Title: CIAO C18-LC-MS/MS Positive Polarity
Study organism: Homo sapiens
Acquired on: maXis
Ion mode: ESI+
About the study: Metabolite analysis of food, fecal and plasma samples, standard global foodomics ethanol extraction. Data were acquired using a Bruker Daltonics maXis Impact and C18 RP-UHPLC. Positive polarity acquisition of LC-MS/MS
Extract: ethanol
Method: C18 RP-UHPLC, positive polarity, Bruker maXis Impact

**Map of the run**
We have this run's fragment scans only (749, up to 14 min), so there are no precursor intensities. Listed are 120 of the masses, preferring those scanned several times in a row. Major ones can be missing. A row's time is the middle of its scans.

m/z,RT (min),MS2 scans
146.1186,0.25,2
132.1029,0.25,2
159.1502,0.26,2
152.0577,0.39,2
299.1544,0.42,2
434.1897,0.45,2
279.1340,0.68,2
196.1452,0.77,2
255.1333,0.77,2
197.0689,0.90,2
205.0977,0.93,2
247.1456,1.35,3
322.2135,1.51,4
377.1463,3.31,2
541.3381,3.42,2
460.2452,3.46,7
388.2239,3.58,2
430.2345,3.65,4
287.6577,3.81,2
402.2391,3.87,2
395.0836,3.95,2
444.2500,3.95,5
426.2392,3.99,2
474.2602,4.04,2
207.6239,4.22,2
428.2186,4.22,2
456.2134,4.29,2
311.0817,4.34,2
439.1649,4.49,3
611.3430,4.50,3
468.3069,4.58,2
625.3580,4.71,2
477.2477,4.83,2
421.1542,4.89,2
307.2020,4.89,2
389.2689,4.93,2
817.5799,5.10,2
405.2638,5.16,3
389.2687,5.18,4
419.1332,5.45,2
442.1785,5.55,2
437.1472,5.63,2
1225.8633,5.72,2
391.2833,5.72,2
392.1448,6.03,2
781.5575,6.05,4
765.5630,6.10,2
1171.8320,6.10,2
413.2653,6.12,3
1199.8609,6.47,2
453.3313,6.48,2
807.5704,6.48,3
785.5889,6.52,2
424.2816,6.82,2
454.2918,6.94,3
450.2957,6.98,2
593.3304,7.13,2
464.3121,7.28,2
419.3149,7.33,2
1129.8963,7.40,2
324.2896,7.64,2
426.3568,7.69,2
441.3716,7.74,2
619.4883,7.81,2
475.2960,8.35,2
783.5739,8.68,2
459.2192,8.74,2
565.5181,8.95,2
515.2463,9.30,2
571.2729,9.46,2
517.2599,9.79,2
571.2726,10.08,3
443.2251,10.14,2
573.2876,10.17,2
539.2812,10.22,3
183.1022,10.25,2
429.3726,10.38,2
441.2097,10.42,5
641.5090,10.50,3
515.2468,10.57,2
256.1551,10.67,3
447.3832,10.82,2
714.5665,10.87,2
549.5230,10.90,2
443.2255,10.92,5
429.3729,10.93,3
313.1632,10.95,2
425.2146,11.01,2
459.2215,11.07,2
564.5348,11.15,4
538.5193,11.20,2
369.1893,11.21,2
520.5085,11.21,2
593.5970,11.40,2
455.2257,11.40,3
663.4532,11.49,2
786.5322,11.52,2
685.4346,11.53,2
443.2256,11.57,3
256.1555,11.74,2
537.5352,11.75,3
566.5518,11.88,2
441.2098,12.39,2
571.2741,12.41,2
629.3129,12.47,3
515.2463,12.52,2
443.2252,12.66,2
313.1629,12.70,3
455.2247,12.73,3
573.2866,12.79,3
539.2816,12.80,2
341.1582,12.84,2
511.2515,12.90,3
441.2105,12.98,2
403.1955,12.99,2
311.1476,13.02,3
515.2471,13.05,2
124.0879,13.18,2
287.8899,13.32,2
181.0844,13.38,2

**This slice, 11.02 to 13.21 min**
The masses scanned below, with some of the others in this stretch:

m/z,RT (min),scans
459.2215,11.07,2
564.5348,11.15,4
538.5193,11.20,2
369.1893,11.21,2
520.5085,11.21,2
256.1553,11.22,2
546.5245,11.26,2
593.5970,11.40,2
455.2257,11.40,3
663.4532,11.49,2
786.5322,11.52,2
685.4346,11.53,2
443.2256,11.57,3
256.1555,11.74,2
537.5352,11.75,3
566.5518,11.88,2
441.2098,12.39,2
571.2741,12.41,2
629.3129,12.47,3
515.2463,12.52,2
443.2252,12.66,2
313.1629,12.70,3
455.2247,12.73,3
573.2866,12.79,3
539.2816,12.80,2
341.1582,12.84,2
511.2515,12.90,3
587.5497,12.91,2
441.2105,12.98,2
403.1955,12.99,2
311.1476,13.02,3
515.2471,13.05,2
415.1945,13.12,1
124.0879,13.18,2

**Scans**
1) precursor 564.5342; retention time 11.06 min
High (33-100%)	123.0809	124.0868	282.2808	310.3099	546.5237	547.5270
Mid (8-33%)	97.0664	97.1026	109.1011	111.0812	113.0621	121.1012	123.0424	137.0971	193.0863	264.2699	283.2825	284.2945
Best ion formula, uncertain: C36H70NO3+.
Assigned peaks: 546.5237 C36H68NO2+ (H2O lost); 310.3099 C20H40NO+; 284.2945 C18H38NO+; 282.2808 C18H36NO+; 264.2699 C18H34N+; 137.0971 C9H13O+; 121.1012 C9H13+; 111.0812 C7H11O+; 109.1011 C8H13+; 97.1026 C7H13+; 97.0664 C6H9O+

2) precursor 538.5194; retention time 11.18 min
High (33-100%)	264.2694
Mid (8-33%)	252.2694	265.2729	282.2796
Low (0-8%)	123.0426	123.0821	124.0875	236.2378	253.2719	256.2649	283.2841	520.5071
ceramide; Cer 18:1;O2/16:0; C34H67NO3; [M+H]+.
Assigned peaks: 282.2796 C18H36NO+; 264.2694 C18H34N+; 252.2694 C17H34N+; 236.2378 C16H30N+

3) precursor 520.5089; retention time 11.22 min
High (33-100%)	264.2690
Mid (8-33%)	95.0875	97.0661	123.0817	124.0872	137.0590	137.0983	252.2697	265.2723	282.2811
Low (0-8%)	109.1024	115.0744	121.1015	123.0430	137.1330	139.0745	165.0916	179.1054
Appears at about the same time as scan 2, and together they fit one molecule, C34H67NO3, as [M+H]+ there and [M+H-H2O]+ here. Level 3: Cer 18:1;O2/16:0 | C34H67NO3 | [M+H-H2O]+.
Assigned peaks: 282.2811 C18H36NO+; 264.2690 C18H34N+; 252.2697 C17H34N+; 165.0916 C10H13O2+; 139.0745 C8H11O2+; 137.1330 C10H17+; 137.0590 C8H9O2+; 121.1015 C9H13+; 115.0744 C6H11O2+; 109.1024 C8H13+; 97.0661 C6H9O+

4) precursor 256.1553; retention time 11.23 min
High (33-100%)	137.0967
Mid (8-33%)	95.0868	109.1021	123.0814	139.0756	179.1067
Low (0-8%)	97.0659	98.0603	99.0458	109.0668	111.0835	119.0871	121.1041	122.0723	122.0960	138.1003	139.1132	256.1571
The ion is C13H22NO4+.
Assigned peaks: 256.1571 precursor; 179.1067 C11H15O2+ (C2H7NO2 lost); 139.0756 C8H11O2+; 137.0967 C9H13O+; 122.0960 C8H12N+; 119.0871 C9H11+; 109.1021 C8H13+; 99.0458 C5H7O2+; 98.0603 C5H8NO+; 97.0659 C6H9O+; 95.0868 C7H11+

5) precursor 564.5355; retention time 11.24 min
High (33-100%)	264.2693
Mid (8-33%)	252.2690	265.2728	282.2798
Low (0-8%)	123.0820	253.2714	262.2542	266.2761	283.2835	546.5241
Lipid: Cer 18:1;O2/18:1 (C36H69NO3, [M+H]+). Double-bond positions are not determined.
Assigned peaks: 282.2798 C18H36NO+; 264.2693 C18H34N+; 262.2542 C18H32N+; 252.2690 C17H34N+

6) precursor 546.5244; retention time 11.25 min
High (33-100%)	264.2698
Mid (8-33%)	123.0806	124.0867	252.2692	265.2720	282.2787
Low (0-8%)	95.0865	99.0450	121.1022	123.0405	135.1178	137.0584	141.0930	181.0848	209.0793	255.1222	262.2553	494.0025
Fragments are those of a ceramide. Mass fits Cer 18:1;O2/18:1, C36H69NO3, as [M+H-H2O]+.
Assigned peaks: 282.2787 C18H36NO+; 264.2698 C18H34N+; 262.2553 C18H32N+; 252.2692 C17H34N+; 141.0930 C8H13O2+; 135.1178 C10H15+; 121.1022 C9H13+; 99.0450 C5H7O2+; 95.0865 C7H11+

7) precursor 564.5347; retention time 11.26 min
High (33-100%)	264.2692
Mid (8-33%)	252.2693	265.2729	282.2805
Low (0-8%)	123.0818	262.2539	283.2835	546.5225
Fragments are those of a ceramide. Mass fits Cer 18:1;O2/18:1, C36H69NO3, as [M+H]+.
Assigned peaks: 282.2805 C18H36NO+; 264.2692 C18H34N+; 262.2539 C18H32N+; 252.2693 C17H34N+

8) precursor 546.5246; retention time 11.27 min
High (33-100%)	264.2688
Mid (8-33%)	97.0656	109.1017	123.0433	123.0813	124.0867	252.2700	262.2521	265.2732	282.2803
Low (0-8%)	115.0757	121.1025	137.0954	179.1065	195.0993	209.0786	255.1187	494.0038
Level 3: Cer 18:1;O2/18:1 | C36H69NO3 | [M+H-H2O]+.
Assigned peaks: 282.2803 C18H36NO+; 264.2688 C18H34N+; 262.2521 C18H32N+; 252.2700 C17H34N+; 179.1065 C11H15O2+; 137.0954 C9H13O+; 121.1025 C9H13+; 115.0757 C6H11O2+; 109.1017 C8H13+; 97.0656 C6H9O+

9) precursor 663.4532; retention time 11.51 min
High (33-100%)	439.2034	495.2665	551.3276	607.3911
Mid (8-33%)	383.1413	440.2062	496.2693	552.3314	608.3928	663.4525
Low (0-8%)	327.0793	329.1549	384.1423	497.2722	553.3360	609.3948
Level 2: Tris(2,4-di-tert-butylphenyl)phosphate | C42H63O4P | [M+H]+ | c1c(C(C)(C)C)ccc(OP(=O)(Oc2ccc(C(C)(C)C)cc2C(C)(C)C)Oc2ccc(C(C)(C)C)cc2C(C)(C)C)c1C(C)(C)C.
Assigned peaks: 663.4525 precursor; 607.3911 C38H56O4P+ (C4H8 lost); 551.3276 C34H48O4P+; 495.2665 C30H40O4P+; 439.2034 C26H32O4P+; 383.1413 C22H24O4P+

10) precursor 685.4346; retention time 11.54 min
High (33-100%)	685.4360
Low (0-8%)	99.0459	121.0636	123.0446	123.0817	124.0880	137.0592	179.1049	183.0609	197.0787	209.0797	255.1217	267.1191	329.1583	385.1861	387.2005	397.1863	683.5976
Appears at about the same time as scan 9, and the two masses fit one molecule, C42H63O4P, as [M+H]+ there and [M+Na]+ here. Going by this scan only: Not annotated.

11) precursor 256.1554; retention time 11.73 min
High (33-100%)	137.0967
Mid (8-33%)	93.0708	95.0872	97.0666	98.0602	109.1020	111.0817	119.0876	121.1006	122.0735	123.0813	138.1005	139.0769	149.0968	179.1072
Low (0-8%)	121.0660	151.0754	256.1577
The ion is C13H22NO4+.
Assigned peaks: 256.1577 precursor; 179.1072 C11H15O2+ (C2H7NO2 lost); 151.0754 C9H11O2+; 149.0968 C10H13O+; 139.0769 C8H11O2+; 137.0967 C9H13O+; 121.1006 C9H13+; 121.0660 C8H9O+; 111.0817 C7H11O+; 109.1020 C8H13+; 98.0602 C5H8NO+; 97.0666 C6H9O+; 95.0872 C7H11+; 93.0708 C7H9+

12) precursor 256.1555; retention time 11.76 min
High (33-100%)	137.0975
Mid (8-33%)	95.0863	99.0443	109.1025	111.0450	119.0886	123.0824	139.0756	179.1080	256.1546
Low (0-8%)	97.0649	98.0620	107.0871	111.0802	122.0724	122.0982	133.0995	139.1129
The ion is C13H22NO4+.
Assigned peaks: 256.1546 precursor; 179.1080 C11H15O2+ (C2H7NO2 lost); 139.1129 C9H15O+; 139.0756 C8H11O2+; 137.0975 C9H13O+; 122.0982 C8H12N+; 111.0802 C7H11O+; 111.0450 C6H7O2+; 109.1025 C8H13+; 107.0871 C8H11+; 99.0443 C5H7O2+; 97.0649 C6H9O+; 95.0863 C7H11+

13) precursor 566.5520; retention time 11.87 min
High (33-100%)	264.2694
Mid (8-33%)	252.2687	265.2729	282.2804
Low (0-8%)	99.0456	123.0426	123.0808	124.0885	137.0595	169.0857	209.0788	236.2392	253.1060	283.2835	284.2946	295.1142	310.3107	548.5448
The fragments point to ceramide: Cer 18:1;O2/18:0, C36H71NO3, [M+H]+.
Assigned peaks: 310.3107 C20H40NO+; 282.2804 C18H36NO+; 264.2694 C18H34N+; 252.2687 C17H34N+

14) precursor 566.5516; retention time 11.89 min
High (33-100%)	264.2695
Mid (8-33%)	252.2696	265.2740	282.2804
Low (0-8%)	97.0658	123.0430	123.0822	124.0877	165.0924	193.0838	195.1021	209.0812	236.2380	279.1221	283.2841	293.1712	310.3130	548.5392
Lipid: Cer 18:1;O2/18:0 (C36H71NO3, [M+H]+).
Assigned peaks: 310.3130 C20H40NO+; 282.2804 C18H36NO+; 264.2695 C18H34N+; 252.2696 C17H34N+; 236.2380 C16H30N+; 165.0924 C10H13O2+

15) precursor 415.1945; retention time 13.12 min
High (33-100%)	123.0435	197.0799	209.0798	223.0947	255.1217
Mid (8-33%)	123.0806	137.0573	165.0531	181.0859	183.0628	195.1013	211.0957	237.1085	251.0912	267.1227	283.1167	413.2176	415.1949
The ion is C18H32NaO9+. This ion alone may not settle the call.
Assigned peaks: 415.1949 precursor; 283.1167 C12H20NaO6+; 267.1227 C12H20NaO5+; 251.0912 C11H16NaO5+; 237.1085 C11H18NaO4+; 223.0947 C10H16NaO4+; 183.0628 C7H12NaO4+; 181.0859 C10H13O3+; 165.0531 C7H10NaO3+; 137.0573 C6H10NaO2+

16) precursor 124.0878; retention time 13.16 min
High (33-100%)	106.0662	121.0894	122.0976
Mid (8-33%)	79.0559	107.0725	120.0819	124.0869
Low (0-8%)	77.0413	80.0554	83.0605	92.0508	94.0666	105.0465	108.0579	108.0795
Best ion formula, uncertain: C6H10N3+. Possibly formed in the source. Some main peaks are unassigned, so the spectrum may be mixed.

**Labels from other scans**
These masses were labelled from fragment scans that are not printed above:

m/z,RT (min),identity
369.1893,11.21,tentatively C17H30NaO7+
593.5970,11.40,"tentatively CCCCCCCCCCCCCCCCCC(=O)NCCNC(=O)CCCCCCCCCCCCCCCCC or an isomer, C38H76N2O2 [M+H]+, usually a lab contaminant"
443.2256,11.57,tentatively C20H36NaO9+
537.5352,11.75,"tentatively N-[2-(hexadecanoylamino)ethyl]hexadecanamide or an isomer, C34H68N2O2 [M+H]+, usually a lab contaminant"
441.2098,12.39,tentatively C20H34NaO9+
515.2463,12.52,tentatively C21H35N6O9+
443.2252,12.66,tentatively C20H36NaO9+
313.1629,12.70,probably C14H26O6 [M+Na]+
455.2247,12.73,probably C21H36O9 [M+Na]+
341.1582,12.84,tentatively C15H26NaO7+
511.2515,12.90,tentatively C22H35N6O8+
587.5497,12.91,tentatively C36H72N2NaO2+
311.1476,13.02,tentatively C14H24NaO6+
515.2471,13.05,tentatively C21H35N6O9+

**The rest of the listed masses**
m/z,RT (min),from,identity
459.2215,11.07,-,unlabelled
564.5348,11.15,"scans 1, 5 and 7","Cer 18:1;O2/18:1, C36H69NO3 [M+H]+"
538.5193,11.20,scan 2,"Cer 18:1;O2/16:0, C34H67NO3 [M+H]+"
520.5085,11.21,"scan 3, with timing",probably [M+H-H2O]+ of the molecule that gives 538.5193 (Cer 18:1;O2/16:0)
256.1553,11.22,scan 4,C13H22NO4+
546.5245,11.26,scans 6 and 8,"Cer 18:1;O2/18:1, C36H69NO3 [M+H-H2O]+"
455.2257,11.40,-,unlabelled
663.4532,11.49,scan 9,"putatively Tris(2,4-di-tert-butylphenyl)phosphate, C42H63O4P [M+H]+, usually a lab contaminant"
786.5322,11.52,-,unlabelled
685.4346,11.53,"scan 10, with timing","probably [M+Na]+ of the molecule that gives 663.4532 (putatively Tris(2,4-di-tert-butylphenyl)phosphate), usually a lab contaminant"
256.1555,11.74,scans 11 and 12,C13H22NO4+
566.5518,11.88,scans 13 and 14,"Cer 18:1;O2/18:0, C36H71NO3 [M+H]+"
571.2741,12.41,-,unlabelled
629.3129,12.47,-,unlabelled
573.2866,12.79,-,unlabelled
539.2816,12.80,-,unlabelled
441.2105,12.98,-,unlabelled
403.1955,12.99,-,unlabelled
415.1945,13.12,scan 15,probably C18H32NaO9+
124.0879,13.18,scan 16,tentatively C6H10N3+ (the spectrum may be mixed)

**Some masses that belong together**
- At 11.20 min, 2 masses probably come from one molecule, Cer 18:1;O2/16:0 (C34H67NO3): 538.5193 [M+H]+ and 520.5085 [M+H-H2O]+.
- At 11.49 min, 2 masses probably come from one molecule, putatively Tris(2,4-di-tert-butylphenyl)phosphate (C42H63O4P), usually a lab contaminant: 663.4532 [M+H]+ and 685.4346 [M+Na]+.